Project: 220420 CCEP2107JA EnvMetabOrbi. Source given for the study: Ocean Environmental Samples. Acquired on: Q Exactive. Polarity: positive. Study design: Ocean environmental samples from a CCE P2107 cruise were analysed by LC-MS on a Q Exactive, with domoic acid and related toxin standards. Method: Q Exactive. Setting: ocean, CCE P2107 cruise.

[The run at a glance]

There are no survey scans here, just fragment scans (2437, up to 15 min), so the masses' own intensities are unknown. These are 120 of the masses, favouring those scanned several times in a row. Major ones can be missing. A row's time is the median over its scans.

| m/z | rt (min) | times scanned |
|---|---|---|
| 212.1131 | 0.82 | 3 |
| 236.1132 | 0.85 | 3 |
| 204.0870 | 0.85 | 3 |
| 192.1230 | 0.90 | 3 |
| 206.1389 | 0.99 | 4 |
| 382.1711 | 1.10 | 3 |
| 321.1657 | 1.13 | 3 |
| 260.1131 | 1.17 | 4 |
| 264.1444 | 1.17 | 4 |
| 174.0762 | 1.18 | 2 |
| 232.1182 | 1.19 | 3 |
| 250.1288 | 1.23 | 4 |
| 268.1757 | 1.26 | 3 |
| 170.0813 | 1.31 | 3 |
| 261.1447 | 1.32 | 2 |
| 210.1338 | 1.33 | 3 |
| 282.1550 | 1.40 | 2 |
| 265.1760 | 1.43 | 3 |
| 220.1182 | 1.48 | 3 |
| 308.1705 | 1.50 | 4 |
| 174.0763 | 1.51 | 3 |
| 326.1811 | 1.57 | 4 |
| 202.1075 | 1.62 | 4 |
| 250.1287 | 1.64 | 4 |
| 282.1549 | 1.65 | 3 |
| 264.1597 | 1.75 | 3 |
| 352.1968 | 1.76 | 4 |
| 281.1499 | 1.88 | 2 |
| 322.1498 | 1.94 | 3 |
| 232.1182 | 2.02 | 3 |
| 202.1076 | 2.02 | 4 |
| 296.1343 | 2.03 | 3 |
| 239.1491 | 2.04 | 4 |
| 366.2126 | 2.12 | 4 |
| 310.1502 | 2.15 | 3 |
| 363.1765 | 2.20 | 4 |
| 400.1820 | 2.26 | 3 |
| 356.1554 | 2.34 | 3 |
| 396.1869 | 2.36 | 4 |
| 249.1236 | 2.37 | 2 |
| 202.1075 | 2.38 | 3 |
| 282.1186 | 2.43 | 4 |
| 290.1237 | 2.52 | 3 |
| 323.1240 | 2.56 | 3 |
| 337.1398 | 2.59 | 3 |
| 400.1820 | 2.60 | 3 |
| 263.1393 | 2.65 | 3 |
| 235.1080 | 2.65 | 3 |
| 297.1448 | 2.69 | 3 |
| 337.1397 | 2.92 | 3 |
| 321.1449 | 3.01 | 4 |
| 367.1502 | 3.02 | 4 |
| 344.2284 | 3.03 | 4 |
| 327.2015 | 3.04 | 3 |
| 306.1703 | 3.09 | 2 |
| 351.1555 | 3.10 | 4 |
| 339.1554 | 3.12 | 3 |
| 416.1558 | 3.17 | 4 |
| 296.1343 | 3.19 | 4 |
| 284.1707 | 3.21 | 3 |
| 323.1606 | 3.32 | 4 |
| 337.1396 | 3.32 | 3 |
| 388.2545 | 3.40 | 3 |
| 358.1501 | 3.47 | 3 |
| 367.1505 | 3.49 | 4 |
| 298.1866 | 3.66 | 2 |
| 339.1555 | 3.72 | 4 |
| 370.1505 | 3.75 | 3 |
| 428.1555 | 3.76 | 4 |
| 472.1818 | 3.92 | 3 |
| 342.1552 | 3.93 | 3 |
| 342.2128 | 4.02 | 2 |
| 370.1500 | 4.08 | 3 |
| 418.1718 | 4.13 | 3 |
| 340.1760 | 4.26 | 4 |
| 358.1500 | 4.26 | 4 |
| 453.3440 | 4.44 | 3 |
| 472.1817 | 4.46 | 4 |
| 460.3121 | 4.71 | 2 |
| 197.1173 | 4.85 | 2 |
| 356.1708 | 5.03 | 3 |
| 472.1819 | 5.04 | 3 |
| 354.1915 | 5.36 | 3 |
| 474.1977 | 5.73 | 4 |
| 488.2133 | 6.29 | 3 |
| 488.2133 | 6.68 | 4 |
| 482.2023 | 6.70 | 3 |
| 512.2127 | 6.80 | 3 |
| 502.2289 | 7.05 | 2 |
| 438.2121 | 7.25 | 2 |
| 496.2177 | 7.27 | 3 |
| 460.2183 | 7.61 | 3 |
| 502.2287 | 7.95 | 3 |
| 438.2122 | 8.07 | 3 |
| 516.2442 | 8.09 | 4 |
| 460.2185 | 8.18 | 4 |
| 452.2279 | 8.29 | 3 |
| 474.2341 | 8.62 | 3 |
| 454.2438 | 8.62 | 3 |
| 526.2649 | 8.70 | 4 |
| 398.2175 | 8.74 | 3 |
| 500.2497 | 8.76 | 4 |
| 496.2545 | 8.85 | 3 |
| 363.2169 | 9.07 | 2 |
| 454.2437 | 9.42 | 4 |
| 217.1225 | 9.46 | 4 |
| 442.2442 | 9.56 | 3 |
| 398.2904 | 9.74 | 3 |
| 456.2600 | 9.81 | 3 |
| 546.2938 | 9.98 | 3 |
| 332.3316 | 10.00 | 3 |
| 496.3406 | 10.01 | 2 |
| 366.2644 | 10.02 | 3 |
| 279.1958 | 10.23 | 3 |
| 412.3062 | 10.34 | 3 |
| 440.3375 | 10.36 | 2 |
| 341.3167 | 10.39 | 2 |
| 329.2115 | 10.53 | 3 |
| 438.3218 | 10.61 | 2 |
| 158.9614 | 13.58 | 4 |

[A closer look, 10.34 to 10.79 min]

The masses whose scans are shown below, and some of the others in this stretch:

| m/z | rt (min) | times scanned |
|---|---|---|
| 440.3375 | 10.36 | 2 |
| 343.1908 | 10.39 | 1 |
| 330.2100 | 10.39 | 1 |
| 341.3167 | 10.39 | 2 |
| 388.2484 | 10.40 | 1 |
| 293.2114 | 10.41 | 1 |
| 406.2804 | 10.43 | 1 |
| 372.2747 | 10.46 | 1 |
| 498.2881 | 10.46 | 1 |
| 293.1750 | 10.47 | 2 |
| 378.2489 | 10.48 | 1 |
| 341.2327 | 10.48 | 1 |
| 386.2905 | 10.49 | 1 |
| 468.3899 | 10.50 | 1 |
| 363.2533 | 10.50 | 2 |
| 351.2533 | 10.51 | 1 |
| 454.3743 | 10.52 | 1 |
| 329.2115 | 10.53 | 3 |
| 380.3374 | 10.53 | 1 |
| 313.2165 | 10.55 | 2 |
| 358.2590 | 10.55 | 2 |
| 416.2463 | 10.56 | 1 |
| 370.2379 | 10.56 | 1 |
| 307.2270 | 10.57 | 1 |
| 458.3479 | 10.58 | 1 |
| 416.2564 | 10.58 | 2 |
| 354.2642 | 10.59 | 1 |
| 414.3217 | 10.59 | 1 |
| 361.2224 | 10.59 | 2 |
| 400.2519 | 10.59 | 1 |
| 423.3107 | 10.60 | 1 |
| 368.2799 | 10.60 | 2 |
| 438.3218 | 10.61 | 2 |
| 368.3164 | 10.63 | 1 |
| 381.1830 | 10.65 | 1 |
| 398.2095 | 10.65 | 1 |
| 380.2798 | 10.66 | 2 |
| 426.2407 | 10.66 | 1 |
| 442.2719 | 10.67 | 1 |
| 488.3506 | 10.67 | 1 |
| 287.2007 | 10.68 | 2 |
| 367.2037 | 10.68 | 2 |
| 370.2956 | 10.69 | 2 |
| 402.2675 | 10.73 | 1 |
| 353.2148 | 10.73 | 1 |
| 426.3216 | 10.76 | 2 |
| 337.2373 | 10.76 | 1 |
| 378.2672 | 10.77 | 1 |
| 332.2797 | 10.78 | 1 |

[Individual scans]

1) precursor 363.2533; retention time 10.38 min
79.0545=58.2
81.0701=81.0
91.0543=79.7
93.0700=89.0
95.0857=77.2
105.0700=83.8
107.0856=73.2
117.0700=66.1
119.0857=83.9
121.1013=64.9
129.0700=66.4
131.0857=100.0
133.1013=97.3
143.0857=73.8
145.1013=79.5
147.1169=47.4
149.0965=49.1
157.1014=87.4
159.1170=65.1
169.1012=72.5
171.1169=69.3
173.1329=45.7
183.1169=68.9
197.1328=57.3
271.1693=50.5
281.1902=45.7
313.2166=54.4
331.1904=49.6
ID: C22H35O4+; most likely C22H34O4 as [M+H]+. No structure assigned.
Peak assignments: 79.0545 = C6H7+; 81.0701 = C6H9+; 91.0543 = C7H7+; 93.0700 = C7H9+; 95.0857 = C7H11+; 105.0700 = C8H9+; 107.0856 = C8H11+; 117.0700 = C9H9+; 119.0857 = C9H11+; 121.1013 = C9H13+; 129.0700 = C10H9+; 131.0857 = C10H11+; 133.1013 = C10H13+; 143.0857 = C11H11+; 145.1013 = C11H13+; 147.1169 = C11H15+; 149.0965 = C10H13O+; 157.1014 = C12H13+; 159.1170 = C12H15+; 169.1012 = C13H13+; 171.1169 = C13H15+; 173.1329 = C13H17+; 183.1169 = C14H15+; 197.1328 = C15H17+; 281.1902 = C20H25O+; 313.2166 = C21H29O2+

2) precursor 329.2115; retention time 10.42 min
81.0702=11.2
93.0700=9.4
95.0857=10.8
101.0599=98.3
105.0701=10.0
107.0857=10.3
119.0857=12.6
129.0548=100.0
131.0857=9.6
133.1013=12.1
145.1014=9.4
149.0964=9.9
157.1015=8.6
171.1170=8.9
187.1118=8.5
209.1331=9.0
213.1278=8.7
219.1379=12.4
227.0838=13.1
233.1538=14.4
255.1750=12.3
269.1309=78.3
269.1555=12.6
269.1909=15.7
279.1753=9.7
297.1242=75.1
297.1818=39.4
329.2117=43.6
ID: Ion formula C21H29O3+; adduct and structure open.
Peak assignments: 81.0702 = C6H9+; 93.0700 = C7H9+; 95.0857 = C7H11+; 101.0599 = C5H9O2+; 105.0701 = C8H9+; 107.0857 = C8H11+; 119.0857 = C9H11+; 129.0548 = C6H9O3+; 131.0857 = C10H11+; 133.1013 = C10H13+; 145.1014 = C11H13+; 149.0964 = C10H13O+; 157.1015 = C12H13+; 171.1170 = C13H15+; 187.1118 = C13H15O+; 209.1331 = C16H17+; 213.1278 = C15H17O+; 219.1379 = C14H19O2+; 233.1538 = C15H21O2+ (C6H8O lost); 255.1750 = C18H23O+ (C3H6O2 lost); 269.1909 = C19H25O+ (C2H4O2 lost); 279.1753 = C20H23O+; 329.2117 = precursor

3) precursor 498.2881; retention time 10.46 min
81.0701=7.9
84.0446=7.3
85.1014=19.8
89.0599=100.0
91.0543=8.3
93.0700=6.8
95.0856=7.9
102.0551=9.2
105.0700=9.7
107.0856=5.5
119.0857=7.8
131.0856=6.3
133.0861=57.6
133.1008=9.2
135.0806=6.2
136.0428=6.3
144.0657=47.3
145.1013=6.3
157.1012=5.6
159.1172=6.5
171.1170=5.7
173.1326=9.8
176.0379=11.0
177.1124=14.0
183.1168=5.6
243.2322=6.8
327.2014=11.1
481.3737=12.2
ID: Small ions: 173.1326 C13H17+, 171.1170 C13H15+, 159.1172 C12H15+, 157.1012 C12H13+, 145.1013 C11H13+, 144.0657 C6H10NO3+, 135.0806 C9H11O+, 133.0861 C6H13O3+, 131.0856 C10H11+, 119.0857 C9H11+, 107.0856 C8H11+, 105.0700 C8H9+, 102.0551 C4H8NO2+, 95.0856 C7H11+, 93.0700 C7H9+, 91.0543 C7H7+, 89.0599 C4H9O2+, 85.1014 C6H13+, 84.0446 C4H6NO+, 81.0701 C6H9+. Commonly read as 133.0861 (polyethylene glycol unit), 89.0599 (polyethylene glycol unit), though other structures fit. Formula candidates: C26H44NO6S+ 0.34.

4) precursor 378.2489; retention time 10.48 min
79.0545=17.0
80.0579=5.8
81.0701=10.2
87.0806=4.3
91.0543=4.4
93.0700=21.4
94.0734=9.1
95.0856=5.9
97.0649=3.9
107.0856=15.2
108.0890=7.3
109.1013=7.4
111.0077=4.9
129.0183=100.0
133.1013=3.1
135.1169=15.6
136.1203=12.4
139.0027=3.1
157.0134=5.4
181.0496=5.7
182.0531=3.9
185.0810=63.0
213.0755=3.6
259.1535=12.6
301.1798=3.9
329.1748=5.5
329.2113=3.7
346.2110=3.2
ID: Tentatively Tributyl citrate, CCCCOC(=O)CC(O)(CC(=O)OCCCC)C(=O)OCCCC (C18H32O7, [M+NH4]+).
Peak assignments: 79.0545 = C6H7+; 81.0701 = C6H9+; 87.0806 = C5H11O+; 91.0543 = C7H7+; 93.0700 = C7H9+; 95.0856 = C7H11+; 107.0856 = C8H11+; 109.1013 = C8H13+; 111.0077 = C5H3O3+; 129.0183 = C5H5O4+; 135.1169 = C10H15+; 157.0134 = C6H5O5+; 181.0496 = C9H9O4+; 185.0810 = C9H13O4+; 259.1535 = C13H23O5+
Ranked candidates for C18H32O7 [M+NH4]+: Tributyl citrate, CCCCOC(=O)CC(O)(CC(=O)OCCCC)C(=O)OCCCC, p=0.61; dibutyl 2-(1-butylperoxyethenyl)-2-hydroxybutanedioate, C=C(OOCCCC)C(O)(CC(=O)OCCCC)C(=O)OCCCC, p=0.11; tris(2-methylpropyl) 2-hydroxypropane-1,2,3-tricarboxylate, CC(C)COC(=O)CC(O)(CC(=O)OCC(C)C)C(=O)OCC(C)C, p=0.08; CCCCOC(=O)CC(O)(CC(=O)OCC(C)C)C(=O)OCCCC, p=0.04; CCCCOC(=O)CC(O)(CC(=O)OCC(C)C)C(=O)OCC(C)C, p=0.04; other, p=0.12

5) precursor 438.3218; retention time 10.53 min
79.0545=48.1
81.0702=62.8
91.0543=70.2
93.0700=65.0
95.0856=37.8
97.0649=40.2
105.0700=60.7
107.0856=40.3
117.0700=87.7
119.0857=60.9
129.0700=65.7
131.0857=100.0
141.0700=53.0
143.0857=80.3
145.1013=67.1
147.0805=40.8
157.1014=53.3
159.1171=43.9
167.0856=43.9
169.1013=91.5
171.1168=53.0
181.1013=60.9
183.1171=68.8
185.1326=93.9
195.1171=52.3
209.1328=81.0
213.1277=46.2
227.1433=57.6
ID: Ion formula C25H44NO5+; adduct and structure open.
Peak assignments: 79.0545 = C6H7+; 81.0702 = C6H9+; 91.0543 = C7H7+; 93.0700 = C7H9+; 95.0856 = C7H11+; 97.0649 = C6H9O+; 105.0700 = C8H9+; 107.0856 = C8H11+; 117.0700 = C9H9+; 119.0857 = C9H11+; 129.0700 = C10H9+; 131.0857 = C10H11+; 141.0700 = C11H9+; 143.0857 = C11H11+; 145.1013 = C11H13+; 147.0805 = C10H11O+; 157.1014 = C12H13+; 159.1171 = C12H15+; 167.0856 = C13H11+; 169.1013 = C13H13+; 171.1168 = C13H15+; 181.1013 = C14H13+; 183.1171 = C14H15+; 185.1326 = C14H17+; 195.1171 = C15H15+; 209.1328 = C16H17+; 213.1277 = C15H17O+; 227.1433 = C16H19O+

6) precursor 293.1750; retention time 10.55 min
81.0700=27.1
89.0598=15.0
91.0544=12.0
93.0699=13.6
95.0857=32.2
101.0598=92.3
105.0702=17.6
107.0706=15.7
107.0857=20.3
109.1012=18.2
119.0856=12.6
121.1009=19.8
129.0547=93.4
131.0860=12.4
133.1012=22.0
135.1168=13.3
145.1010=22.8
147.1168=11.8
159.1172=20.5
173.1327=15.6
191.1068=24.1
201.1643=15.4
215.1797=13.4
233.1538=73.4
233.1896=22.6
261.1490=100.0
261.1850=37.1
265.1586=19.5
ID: C17H25O4+; most likely C17H24O4 as [M+H]+. No structure assigned.
Peak assignments: 81.0700 = C6H9+; 91.0544 = C7H7+; 93.0699 = C7H9+; 95.0857 = C7H11+; 101.0598 = C5H9O2+; 105.0702 = C8H9+; 107.0706 = C4H11O3+; 107.0857 = C8H11+; 109.1012 = C8H13+; 119.0856 = C9H11+; 121.1009 = C9H13+; 129.0547 = C6H9O3+; 131.0860 = C10H11+; 133.1012 = C10H13+; 135.1168 = C10H15+; 145.1010 = C11H13+; 147.1168 = C11H15+; 159.1172 = C12H15+; 173.1327 = C13H17+; 191.1068 = C12H15O2+; 201.1643 = C15H21+ (C2H4O4 lost); 215.1797 = C16H23+ (CH2O4 lost); 233.1538 = C15H21O2+ (C2H4O2 lost); 261.1490 = C16H21O3+ (CH4O lost)
Ranked candidates for C17H24O4 [M+H]+: COC(=O)CCCC(=O)c1cc(C(C)C)c(OC)cc1C, p=0.11; methyl 5-(4-ethoxy-2,3,6-trimethylphenyl)-5-oxopentanoate, CCOc1cc(C)c(C(=O)CCCC(=O)OC)c(C)c1C, p=0.06; other, p=0.83

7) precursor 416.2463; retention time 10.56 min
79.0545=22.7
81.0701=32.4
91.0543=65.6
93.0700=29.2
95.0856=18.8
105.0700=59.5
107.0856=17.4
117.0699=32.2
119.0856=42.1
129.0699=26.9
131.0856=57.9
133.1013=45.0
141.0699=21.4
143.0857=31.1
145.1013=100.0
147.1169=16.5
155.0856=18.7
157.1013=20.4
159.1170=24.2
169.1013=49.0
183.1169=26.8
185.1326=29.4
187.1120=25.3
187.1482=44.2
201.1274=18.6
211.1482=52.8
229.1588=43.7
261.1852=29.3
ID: C21H38NO5S+; most likely C21H34O5S as [M+NH4]+. No structure assigned.
Peak assignments: 79.0545 = C6H7+; 81.0701 = C6H9+; 91.0543 = C7H7+; 93.0700 = C7H9+; 95.0856 = C7H11+; 105.0700 = C8H9+; 107.0856 = C8H11+; 117.0699 = C9H9+; 119.0856 = C9H11+; 129.0699 = C10H9+; 131.0856 = C10H11+; 133.1013 = C10H13+; 141.0699 = C11H9+; 143.0857 = C11H11+; 145.1013 = C11H13+; 147.1169 = C11H15+; 155.0856 = C12H11+; 157.1013 = C12H13+; 159.1170 = C12H15+; 169.1013 = C13H13+; 183.1169 = C14H15+; 185.1326 = C14H17+; 187.1120 = C13H15O+; 187.1482 = C14H19+; 201.1274 = C14H17O+; 211.1482 = C16H19+; 261.1852 = C17H25O2+

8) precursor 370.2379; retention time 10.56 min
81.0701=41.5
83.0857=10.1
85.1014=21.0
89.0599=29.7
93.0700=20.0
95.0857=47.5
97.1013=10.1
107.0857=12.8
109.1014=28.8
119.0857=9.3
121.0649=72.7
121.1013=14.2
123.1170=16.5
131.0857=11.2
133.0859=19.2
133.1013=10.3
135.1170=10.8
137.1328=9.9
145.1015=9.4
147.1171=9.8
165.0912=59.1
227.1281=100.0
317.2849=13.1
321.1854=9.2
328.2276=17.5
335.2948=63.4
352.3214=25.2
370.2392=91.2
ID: Best ion formula, uncertain: C23H32NO3+.
Peak assignments: 81.0701 = C6H9+; 83.0857 = C6H11+; 85.1014 = C6H13+; 93.0700 = C7H9+; 95.0857 = C7H11+; 97.1013 = C7H13+; 107.0857 = C8H11+; 109.1014 = C8H13+; 119.0857 = C9H11+; 121.0649 = C8H9O+; 121.1013 = C9H13+; 123.1170 = C9H15+; 131.0857 = C10H11+; 133.1013 = C10H13+; 135.1170 = C10H15+; 137.1328 = C10H17+; 145.1015 = C11H13+; 147.1171 = C11H15+; 165.0912 = C10H13O2+; 321.1854 = C22H25O2+; 328.2276 = C21H30NO2+ (C2H2O lost); 370.2392 = precursor

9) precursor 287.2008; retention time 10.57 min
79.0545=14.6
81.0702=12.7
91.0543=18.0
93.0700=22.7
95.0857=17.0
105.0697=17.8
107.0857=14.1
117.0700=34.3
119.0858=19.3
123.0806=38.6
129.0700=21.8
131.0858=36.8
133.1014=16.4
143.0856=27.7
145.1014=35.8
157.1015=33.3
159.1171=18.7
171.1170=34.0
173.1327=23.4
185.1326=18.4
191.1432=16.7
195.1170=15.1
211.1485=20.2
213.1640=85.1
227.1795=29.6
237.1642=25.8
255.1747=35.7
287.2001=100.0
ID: Ion formula C19H27O2+; adduct and structure open.
Peak assignments: 79.0545 = C6H7+; 81.0702 = C6H9+; 91.0543 = C7H7+; 93.0700 = C7H9+; 95.0857 = C7H11+; 105.0697 = C8H9+; 107.0857 = C8H11+; 117.0700 = C9H9+; 119.0858 = C9H11+; 123.0806 = C8H11O+; 129.0700 = C10H9+; 131.0858 = C10H11+; 133.1014 = C10H13+; 143.0856 = C11H11+; 145.1014 = C11H13+; 157.1015 = C12H13+; 159.1171 = C12H15+; 171.1170 = C13H15+; 173.1327 = C13H17+; 185.1326 = C14H17+; 191.1432 = C13H19O+ (C6H8O lost); 211.1485 = C16H19+ (C3H8O2 lost); 213.1640 = C16H21+ (C3H6O2 lost); 227.1795 = C17H23+ (C2H4O2 lost); 237.1642 = C18H21+; 255.1747 = C18H23O+ (CH4O lost); 287.2001 = precursor

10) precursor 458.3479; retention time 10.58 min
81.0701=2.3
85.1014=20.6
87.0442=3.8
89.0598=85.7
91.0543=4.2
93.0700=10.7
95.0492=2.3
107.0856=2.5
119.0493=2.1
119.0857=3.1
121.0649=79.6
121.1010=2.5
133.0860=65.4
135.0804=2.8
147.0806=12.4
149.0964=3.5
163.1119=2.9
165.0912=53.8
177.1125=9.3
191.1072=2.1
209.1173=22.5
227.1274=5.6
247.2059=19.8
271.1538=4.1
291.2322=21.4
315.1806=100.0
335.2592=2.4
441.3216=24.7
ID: C25H48NO6+; most likely C25H44O6 as [M+NH4]+. No structure assigned. Likely class: Benzene and substituted derivatives.
Peak assignments: 85.1014 = C6H13+; 91.0543 = C7H7+; 93.0700 = C7H9+; 121.0649 = C8H9O+; 147.0806 = C10H11O+; 165.0912 = C10H13O2+; 209.1173 = C12H17O3+; 227.1274 = C12H19O4+; 247.2059 = C17H27O+; 271.1538 = C14H23O5+; 315.1806 = C16H27O6+; 441.3216 = C25H45O6+ (NH3 lost)
Ranked candidates for C25H44O6 [M+NH4]+: CCCCCCC(C)(C)c1ccc(OCCOCCOCCOCCOCCO)cc1, p=0.28; CCCCCCCCCc1ccc(OCCOCCOCCOCCOCCO)cc1, p=0.14; other, p=0.58

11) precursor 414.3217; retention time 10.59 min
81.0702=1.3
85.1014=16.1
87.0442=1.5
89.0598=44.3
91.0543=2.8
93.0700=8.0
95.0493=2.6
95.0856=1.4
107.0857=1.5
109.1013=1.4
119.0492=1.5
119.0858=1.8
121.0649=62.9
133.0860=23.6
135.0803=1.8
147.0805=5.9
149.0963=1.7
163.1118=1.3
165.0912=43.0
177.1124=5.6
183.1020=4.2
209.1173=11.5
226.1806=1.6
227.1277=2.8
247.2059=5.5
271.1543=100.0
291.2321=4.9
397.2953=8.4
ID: C23H44NO5+; most likely C23H40O5 as [M+NH4]+. No structure assigned.
Peak assignments: 85.1014 = C6H13+; 93.0700 = C7H9+; 121.0649 = C8H9O+; 147.0805 = C10H11O+; 165.0912 = C10H13O2+; 183.1020 = C10H15O3+; 209.1173 = C12H17O3+; 271.1543 = C14H23O5+; 397.2953 = C23H41O5+ (NH3 lost)

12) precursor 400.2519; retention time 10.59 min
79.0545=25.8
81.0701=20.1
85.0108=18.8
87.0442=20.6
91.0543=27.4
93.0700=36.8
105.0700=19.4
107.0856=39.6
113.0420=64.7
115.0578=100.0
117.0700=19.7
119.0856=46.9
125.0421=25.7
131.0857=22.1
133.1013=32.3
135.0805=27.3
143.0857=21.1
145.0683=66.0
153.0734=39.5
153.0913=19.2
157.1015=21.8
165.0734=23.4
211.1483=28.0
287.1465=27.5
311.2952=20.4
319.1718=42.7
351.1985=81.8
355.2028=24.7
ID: Best ion formula, uncertain: C21H38NO4S+.
Peak assignments: 79.0545 = C6H7+; 81.0701 = C6H9+; 85.0108 = C4H5S+; 87.0442 = C4H7O2+; 91.0543 = C7H7+; 93.0700 = C7H9+; 105.0700 = C8H9+; 107.0856 = C8H11+; 113.0420 = C6H9S+; 115.0578 = C6H11S+; 117.0700 = C9H9+; 119.0856 = C9H11+; 125.0421 = C7H9S+; 131.0857 = C10H11+; 133.1013 = C10H13+; 135.0805 = C9H11O+; 143.0857 = C11H11+; 145.0683 = C7H13OS+; 153.0734 = C9H13S+; 153.0913 = C9H13O2+; 157.1015 = C12H13+; 165.0734 = C10H13S+; 211.1483 = C16H19+; 287.1465 = C18H23OS+; 351.1985 = C20H31O3S+

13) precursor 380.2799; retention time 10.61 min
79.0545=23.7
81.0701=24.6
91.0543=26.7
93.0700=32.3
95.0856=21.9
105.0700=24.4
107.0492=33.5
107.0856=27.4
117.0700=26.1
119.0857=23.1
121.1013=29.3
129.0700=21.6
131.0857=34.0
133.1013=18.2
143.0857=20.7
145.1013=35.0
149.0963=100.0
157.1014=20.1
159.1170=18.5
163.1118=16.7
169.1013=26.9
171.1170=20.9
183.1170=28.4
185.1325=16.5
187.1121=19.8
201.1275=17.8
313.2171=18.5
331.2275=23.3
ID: C22H38NO4+; most likely C22H34O4 as [M+NH4]+. No structure assigned.
Peak assignments: 79.0545 = C6H7+; 81.0701 = C6H9+; 91.0543 = C7H7+; 93.0700 = C7H9+; 95.0856 = C7H11+; 105.0700 = C8H9+; 107.0492 = C7H7O+; 107.0856 = C8H11+; 117.0700 = C9H9+; 119.0857 = C9H11+; 121.1013 = C9H13+; 129.0700 = C10H9+; 131.0857 = C10H11+; 133.1013 = C10H13+; 143.0857 = C11H11+; 145.1013 = C11H13+; 149.0963 = C10H13O+; 157.1014 = C12H13+; 159.1170 = C12H15+; 163.1118 = C11H15O+; 169.1013 = C13H13+; 171.1170 = C13H15+; 183.1170 = C14H15+; 185.1325 = C14H17+; 187.1121 = C13H15O+; 201.1275 = C14H17O+; 313.2171 = C21H29O2+; 331.2275 = C21H31O3+

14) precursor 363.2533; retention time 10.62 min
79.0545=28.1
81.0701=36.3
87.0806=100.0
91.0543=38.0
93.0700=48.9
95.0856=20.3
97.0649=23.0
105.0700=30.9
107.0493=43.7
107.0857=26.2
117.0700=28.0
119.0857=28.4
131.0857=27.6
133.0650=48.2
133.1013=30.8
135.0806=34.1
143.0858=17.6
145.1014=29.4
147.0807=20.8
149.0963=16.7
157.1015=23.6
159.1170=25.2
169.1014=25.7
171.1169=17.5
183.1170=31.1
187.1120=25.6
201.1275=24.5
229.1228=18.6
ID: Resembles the [M+H]+ spectrum of 7-hydroxy-1,4a-dimethyl-9-oxo-7-propan-2-yl-2,3,4,4b,5,6,10,10a-octahydrophenanthrene-1-carboxylic acid (CC(C)C1(O)C=C2C(=O)CC3C(C)(C(=O)O)CCCC3(C)C2CC1, m/z 335.2217); the precursor differs by +C2H4. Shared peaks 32, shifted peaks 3. Ion C22H35O4+, neutral C22H34O4. The formula is firmer than the structure.
Peak assignments: 79.0545 = C6H7+; 81.0701 = C6H9+; 87.0806 = C5H11O+; 91.0543 = C7H7+; 93.0700 = C7H9+; 95.0856 = C7H11+; 97.0649 = C6H9O+; 105.0700 = C8H9+; 107.0493 = C7H7O+; 107.0857 = C8H11+; 117.0700 = C9H9+; 119.0857 = C9H11+; 131.0857 = C10H11+; 133.1013 = C10H13+; 135.0806 = C9H11O+; 143.0858 = C11H11+; 145.1014 = C11H13+; 147.0807 = C10H11O+; 149.0963 = C10H13O+; 157.1015 = C12H13+; 159.1170 = C12H15+; 169.1014 = C13H13+; 171.1169 = C13H15+; 183.1170 = C14H15+; 187.1120 = C13H15O+

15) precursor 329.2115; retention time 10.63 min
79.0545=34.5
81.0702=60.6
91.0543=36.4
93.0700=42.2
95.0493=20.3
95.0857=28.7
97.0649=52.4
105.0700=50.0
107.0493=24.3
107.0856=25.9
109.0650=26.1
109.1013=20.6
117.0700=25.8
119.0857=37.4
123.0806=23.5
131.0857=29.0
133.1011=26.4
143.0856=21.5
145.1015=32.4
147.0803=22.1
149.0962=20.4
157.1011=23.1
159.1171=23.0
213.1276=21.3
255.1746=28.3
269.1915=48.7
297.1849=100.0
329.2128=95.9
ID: Ion formula C21H29O3+; adduct and structure open.
Peak assignments: 79.0545 = C6H7+; 81.0702 = C6H9+; 91.0543 = C7H7+; 93.0700 = C7H9+; 95.0493 = C6H7O+; 95.0857 = C7H11+; 97.0649 = C6H9O+; 105.0700 = C8H9+; 107.0493 = C7H7O+; 107.0856 = C8H11+; 109.0650 = C7H9O+; 109.1013 = C8H13+; 117.0700 = C9H9+; 119.0857 = C9H11+; 123.0806 = C8H11O+; 131.0857 = C10H11+; 133.1011 = C10H13+; 143.0856 = C11H11+; 145.1015 = C11H13+; 147.0803 = C10H11O+; 149.0962 = C10H13O+; 157.1011 = C12H13+; 159.1171 = C12H15+; 213.1276 = C15H17O+; 255.1746 = C18H23O+ (C3H6O2 lost); 297.1849 = C20H25O2+ (CH4O lost); 329.2128 = precursor

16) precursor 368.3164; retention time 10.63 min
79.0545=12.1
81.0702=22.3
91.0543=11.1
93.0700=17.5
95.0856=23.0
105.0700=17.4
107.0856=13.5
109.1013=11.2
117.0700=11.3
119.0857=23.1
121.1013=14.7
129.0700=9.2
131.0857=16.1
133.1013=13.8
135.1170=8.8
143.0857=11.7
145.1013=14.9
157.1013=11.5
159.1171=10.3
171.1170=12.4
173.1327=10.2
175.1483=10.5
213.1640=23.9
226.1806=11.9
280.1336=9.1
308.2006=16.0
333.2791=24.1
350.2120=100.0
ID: Ion formula C22H42NO3+; adduct and structure open. A better scan would help confirm this.
Peak assignments: 79.0545 = C6H7+; 81.0702 = C6H9+; 91.0543 = C7H7+; 93.0700 = C7H9+; 95.0856 = C7H11+; 105.0700 = C8H9+; 107.0856 = C8H11+; 109.1013 = C8H13+; 117.0700 = C9H9+; 119.0857 = C9H11+; 121.1013 = C9H13+; 129.0700 = C10H9+; 131.0857 = C10H11+; 133.1013 = C10H13+; 135.1170 = C10H15+; 143.0857 = C11H11+; 145.1013 = C11H13+; 157.1013 = C12H13+; 159.1171 = C12H15+; 171.1170 = C13H15+; 173.1327 = C13H17+; 175.1483 = C13H19+; 226.1806 = C13H24NO2+; 333.2791 = C22H37O2+ (H2O + NH3 lost)

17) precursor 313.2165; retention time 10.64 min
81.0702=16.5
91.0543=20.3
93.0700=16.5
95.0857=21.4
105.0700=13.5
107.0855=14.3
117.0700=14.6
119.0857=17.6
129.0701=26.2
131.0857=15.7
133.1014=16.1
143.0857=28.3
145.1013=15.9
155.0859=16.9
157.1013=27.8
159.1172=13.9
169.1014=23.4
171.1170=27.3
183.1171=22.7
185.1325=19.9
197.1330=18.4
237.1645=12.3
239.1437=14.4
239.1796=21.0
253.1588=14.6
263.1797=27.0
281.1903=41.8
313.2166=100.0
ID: Ion formula C21H29O2+; adduct and structure open.
Peak assignments: 81.0702 = C6H9+; 91.0543 = C7H7+; 93.0700 = C7H9+; 95.0857 = C7H11+; 105.0700 = C8H9+; 107.0855 = C8H11+; 117.0700 = C9H9+; 119.0857 = C9H11+; 129.0701 = C10H9+; 131.0857 = C10H11+; 133.1014 = C10H13+; 143.0857 = C11H11+; 145.1013 = C11H13+; 155.0859 = C12H11+; 157.1013 = C12H13+; 159.1172 = C12H15+; 169.1014 = C13H13+; 171.1170 = C13H15+; 183.1171 = C14H15+; 185.1325 = C14H17+; 197.1330 = C15H17+; 237.1645 = C18H21+ (C3H8O2 lost); 239.1437 = C17H19O+ (C4H10O lost); 239.1796 = C18H23+ (C3H6O2 lost); 253.1588 = C18H21O+ (C3H8O lost); 263.1797 = C20H23+; 281.1903 = C20H25O+ (CH4O lost); 313.2166 = precursor

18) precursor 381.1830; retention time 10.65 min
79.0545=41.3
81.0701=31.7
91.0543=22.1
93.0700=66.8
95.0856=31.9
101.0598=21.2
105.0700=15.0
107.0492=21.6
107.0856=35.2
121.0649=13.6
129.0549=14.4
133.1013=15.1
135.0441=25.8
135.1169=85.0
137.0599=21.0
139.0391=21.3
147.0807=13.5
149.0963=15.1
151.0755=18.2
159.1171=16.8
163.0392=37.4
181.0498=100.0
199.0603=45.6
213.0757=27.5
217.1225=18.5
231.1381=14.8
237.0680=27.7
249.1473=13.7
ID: Small ions: 159.1171 C12H15+, 151.0755 C9H11O2+, 149.0963 C10H13O+, 139.0391 C7H7O3+, 137.0599 C8H9O2+, 135.1169 C10H15+, 133.1013 C10H13+, 129.0549 C6H9O3+, 121.0649 C8H9O+, 107.0856 C8H11+, 107.0492 C7H7O+, 105.0700 C8H9+, 101.0598 C5H9O2+, 95.0856 C7H11+, 93.0700 C7H9+, 91.0543 C7H7+, 81.0701 C6H9+, 79.0545 C6H7+. Commonly read as 91.0543 (benzyl or tropylium), though other structures fit. Formula candidates: C20H30O5P+ 0.28.

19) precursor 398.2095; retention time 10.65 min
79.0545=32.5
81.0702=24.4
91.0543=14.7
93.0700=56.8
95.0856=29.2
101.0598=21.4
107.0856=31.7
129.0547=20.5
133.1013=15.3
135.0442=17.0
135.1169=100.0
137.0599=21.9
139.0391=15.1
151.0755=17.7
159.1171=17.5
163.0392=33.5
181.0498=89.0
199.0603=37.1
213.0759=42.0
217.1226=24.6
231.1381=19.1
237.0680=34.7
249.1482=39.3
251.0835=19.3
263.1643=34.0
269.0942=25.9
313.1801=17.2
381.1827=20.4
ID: Losses from the precursor: NH3 to 381.1827. Small ions: 159.1171 C12H15+, 151.0755 C9H11O2+, 139.0391 C7H7O3+, 137.0599 C8H9O2+, 135.1169 C10H15+, 133.1013 C10H13+, 129.0547 C6H9O3+, 107.0856 C8H11+, 101.0598 C5H9O2+, 95.0856 C7H11+, 93.0700 C7H9+, 91.0543 C7H7+, 81.0702 C6H9+, 79.0545 C6H7+. Formula candidates: C21H33ClNO4+ 0.19.

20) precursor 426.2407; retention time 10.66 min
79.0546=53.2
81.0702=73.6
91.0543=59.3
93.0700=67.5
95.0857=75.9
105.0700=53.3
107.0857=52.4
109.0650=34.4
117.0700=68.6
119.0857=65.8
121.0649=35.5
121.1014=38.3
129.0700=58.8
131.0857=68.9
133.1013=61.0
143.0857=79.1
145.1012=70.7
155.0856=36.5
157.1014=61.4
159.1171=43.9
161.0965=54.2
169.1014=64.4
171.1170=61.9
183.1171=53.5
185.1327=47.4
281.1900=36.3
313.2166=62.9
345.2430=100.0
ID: Formula candidates: C22H37NO5P+ 0.82. If C22H37NO5P+: fragment formulas: 313.2166 C21H29O2+, 281.1900 C20H25O+, 185.1327 C14H17+, 183.1171 C14H15+, 171.1170 C13H15+, 169.1014 C13H13+, 161.0965 C11H13O+, 159.1171 C12H15+, 157.1014 C12H13+, 155.0856 C12H11+, 145.1012 C11H13+, 143.0857 C11H11+, 133.1013 C10H13+, 131.0857 C10H11+, 129.0700 C10H9+, 121.1014 C9H13+, 121.0649 C8H9O+, 119.0857 C9H11+, 117.0700 C9H9+, 109.0650 C7H9O+, 107.0857 C8H11+, 105.0700 C8H9+, 95.0857 C7H11+, 93.0700 C7H9+, 91.0543 C7H7+, 81.0702 C6H9+, 79.0546 C6H7+.

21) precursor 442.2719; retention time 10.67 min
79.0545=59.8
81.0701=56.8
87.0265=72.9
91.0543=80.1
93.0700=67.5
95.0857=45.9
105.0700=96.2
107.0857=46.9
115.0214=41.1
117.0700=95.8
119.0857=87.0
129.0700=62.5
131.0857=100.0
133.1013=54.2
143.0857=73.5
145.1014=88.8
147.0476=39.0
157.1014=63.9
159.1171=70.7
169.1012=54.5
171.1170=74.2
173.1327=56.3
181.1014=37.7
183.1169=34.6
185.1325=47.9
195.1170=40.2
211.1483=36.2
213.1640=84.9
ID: Formula candidates: C23H41NO5P+ 0.74. If right, neutral C23H40NO5P, [M+H]+. If C23H41NO5P+: peaks explained: 213.1640 C16H21+, 211.1483 C16H19+, 195.1170 C15H15+, 185.1325 C14H17+, 183.1169 C14H15+, 181.1014 C14H13+, 173.1327 C13H17+, 171.1170 C13H15+, 169.1012 C13H13+, 159.1171 C12H15+, 157.1014 C12H13+, 145.1014 C11H13+, 143.0857 C11H11+, 133.1013 C10H13+, 131.0857 C10H11+, 129.0700 C10H9+, 119.0857 C9H11+, 117.0700 C9H9+, 107.0857 C8H11+, 105.0700 C8H9+, 95.0857 C7H11+, 93.0700 C7H9+, 91.0543 C7H7+, 81.0701 C6H9+, 79.0545 C6H7+.

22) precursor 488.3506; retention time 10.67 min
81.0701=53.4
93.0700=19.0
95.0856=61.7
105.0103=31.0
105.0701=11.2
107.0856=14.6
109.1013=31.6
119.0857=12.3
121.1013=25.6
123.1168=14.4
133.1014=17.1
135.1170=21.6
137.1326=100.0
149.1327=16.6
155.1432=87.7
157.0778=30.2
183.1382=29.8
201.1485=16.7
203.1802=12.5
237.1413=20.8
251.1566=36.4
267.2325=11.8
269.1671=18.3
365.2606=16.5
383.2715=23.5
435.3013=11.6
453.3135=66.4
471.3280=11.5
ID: Losses from the precursor: H2O + NH3 to 453.3135. Small ions: 155.1432 C10H19O+, 149.1327 C11H17+, 137.1326 C10H17+, 135.1170 C10H15+, 133.1014 C10H13+, 123.1168 C9H15+, 121.1013 C9H13+, 119.0857 C9H11+, 109.1013 C8H13+, 107.0856 C8H11+, 105.0701 C8H9+, 95.0856 C7H11+, 93.0700 C7H9+, 81.0701 C6H9+. Formula candidates: C27H51ClNO4+ 0.44.

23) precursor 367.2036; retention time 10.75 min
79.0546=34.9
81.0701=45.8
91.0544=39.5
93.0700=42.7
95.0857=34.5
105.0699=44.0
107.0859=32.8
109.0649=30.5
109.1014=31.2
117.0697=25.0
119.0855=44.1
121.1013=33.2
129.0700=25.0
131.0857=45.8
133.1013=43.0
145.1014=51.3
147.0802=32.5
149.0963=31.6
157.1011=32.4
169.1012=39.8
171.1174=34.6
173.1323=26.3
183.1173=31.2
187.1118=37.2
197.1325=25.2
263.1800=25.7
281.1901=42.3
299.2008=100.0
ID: Formula candidates: C20H32O4P+ 0.85; C21H32ClO3+ 0.11. If right, neutral C20H31O4P, [M+H]+. If C20H32O4P+: peaks explained: 281.1901 C20H25O+, 263.1800 C20H23+, 197.1325 C15H17+, 187.1118 C13H15O+, 183.1173 C14H15+, 173.1323 C13H17+, 171.1174 C13H15+, 169.1012 C13H13+, 157.1011 C12H13+, 149.0963 C10H13O+, 147.0802 C10H11O+, 145.1014 C11H13+, 133.1013 C10H13+, 131.0857 C10H11+, 129.0700 C10H9+, 121.1013 C9H13+, 119.0855 C9H11+, 117.0697 C9H9+, 109.1014 C8H13+, 109.0649 C7H9O+, 107.0859 C8H11+, 105.0699 C8H9+, 95.0857 C7H11+, 93.0700 C7H9+, 91.0544 C7H7+, 81.0701 C6H9+, 79.0546 C6H7+.

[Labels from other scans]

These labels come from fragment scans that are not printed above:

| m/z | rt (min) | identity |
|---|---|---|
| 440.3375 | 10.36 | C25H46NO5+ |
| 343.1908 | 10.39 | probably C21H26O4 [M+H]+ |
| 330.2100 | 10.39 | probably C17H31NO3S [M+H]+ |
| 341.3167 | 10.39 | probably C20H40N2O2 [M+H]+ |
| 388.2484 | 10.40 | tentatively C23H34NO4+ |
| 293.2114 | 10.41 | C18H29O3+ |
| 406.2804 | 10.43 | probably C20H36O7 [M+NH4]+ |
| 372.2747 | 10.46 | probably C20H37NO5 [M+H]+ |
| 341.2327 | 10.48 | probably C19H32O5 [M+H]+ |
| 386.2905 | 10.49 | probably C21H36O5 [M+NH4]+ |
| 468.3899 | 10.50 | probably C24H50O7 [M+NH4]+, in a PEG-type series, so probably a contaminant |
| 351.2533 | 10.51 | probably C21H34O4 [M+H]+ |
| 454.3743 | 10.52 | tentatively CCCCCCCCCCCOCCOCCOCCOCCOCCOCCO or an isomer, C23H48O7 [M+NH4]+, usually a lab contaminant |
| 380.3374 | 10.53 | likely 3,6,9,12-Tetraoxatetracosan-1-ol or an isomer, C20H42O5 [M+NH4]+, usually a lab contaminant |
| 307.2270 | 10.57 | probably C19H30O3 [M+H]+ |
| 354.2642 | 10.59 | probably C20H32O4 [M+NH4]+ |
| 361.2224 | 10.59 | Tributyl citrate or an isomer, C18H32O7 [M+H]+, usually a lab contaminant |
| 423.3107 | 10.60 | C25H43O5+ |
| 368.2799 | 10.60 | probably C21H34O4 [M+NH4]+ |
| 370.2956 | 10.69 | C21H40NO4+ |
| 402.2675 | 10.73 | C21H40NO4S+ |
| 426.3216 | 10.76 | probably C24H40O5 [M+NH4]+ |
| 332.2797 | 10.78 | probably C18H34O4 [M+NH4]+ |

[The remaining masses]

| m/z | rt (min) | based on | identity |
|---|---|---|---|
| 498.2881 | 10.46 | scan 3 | unlabelled |
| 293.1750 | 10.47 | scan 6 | probably C17H24O4 [M+H]+ |
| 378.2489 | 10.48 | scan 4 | tentatively Tributyl citrate, C18H32O7 [M+NH4]+, usually a lab contaminant |
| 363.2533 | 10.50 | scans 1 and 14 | probably C22H34O4 [M+H]+ |
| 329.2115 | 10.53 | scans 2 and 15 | C21H29O3+ |
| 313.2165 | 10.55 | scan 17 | C21H29O2+ |
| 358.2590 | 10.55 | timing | probably [M+NH4]+ of the molecule that gives 341.2327 (C19H32O5) |
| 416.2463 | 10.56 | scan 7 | probably C21H34O5S [M+NH4]+ |
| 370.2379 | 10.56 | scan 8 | tentatively C23H32NO3+ |
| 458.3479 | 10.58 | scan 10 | probably C25H44O6 [M+NH4]+ |
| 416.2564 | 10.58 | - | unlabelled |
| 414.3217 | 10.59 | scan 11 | probably C23H40O5 [M+NH4]+ |
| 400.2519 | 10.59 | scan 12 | tentatively C21H38NO4S+ |
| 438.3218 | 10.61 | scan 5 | C25H44NO5+ |
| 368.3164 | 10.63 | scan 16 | probably C22H42NO3+ |
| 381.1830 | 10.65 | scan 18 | unlabelled |
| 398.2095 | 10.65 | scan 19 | unlabelled |
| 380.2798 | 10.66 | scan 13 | probably C22H34O4 [M+NH4]+ |
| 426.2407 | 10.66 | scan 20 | unlabelled |
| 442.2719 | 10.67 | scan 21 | unlabelled |
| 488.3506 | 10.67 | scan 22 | unlabelled |
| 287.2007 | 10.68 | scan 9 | C19H27O2+ |
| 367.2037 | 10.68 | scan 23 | unlabelled |
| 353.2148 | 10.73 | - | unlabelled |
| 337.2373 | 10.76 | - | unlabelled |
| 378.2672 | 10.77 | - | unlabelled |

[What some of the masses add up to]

- At 10.48 min, 2 masses probably come from one molecule, C19H32O5: 341.2327 [M+H]+ and 358.2590 [M+NH4]+.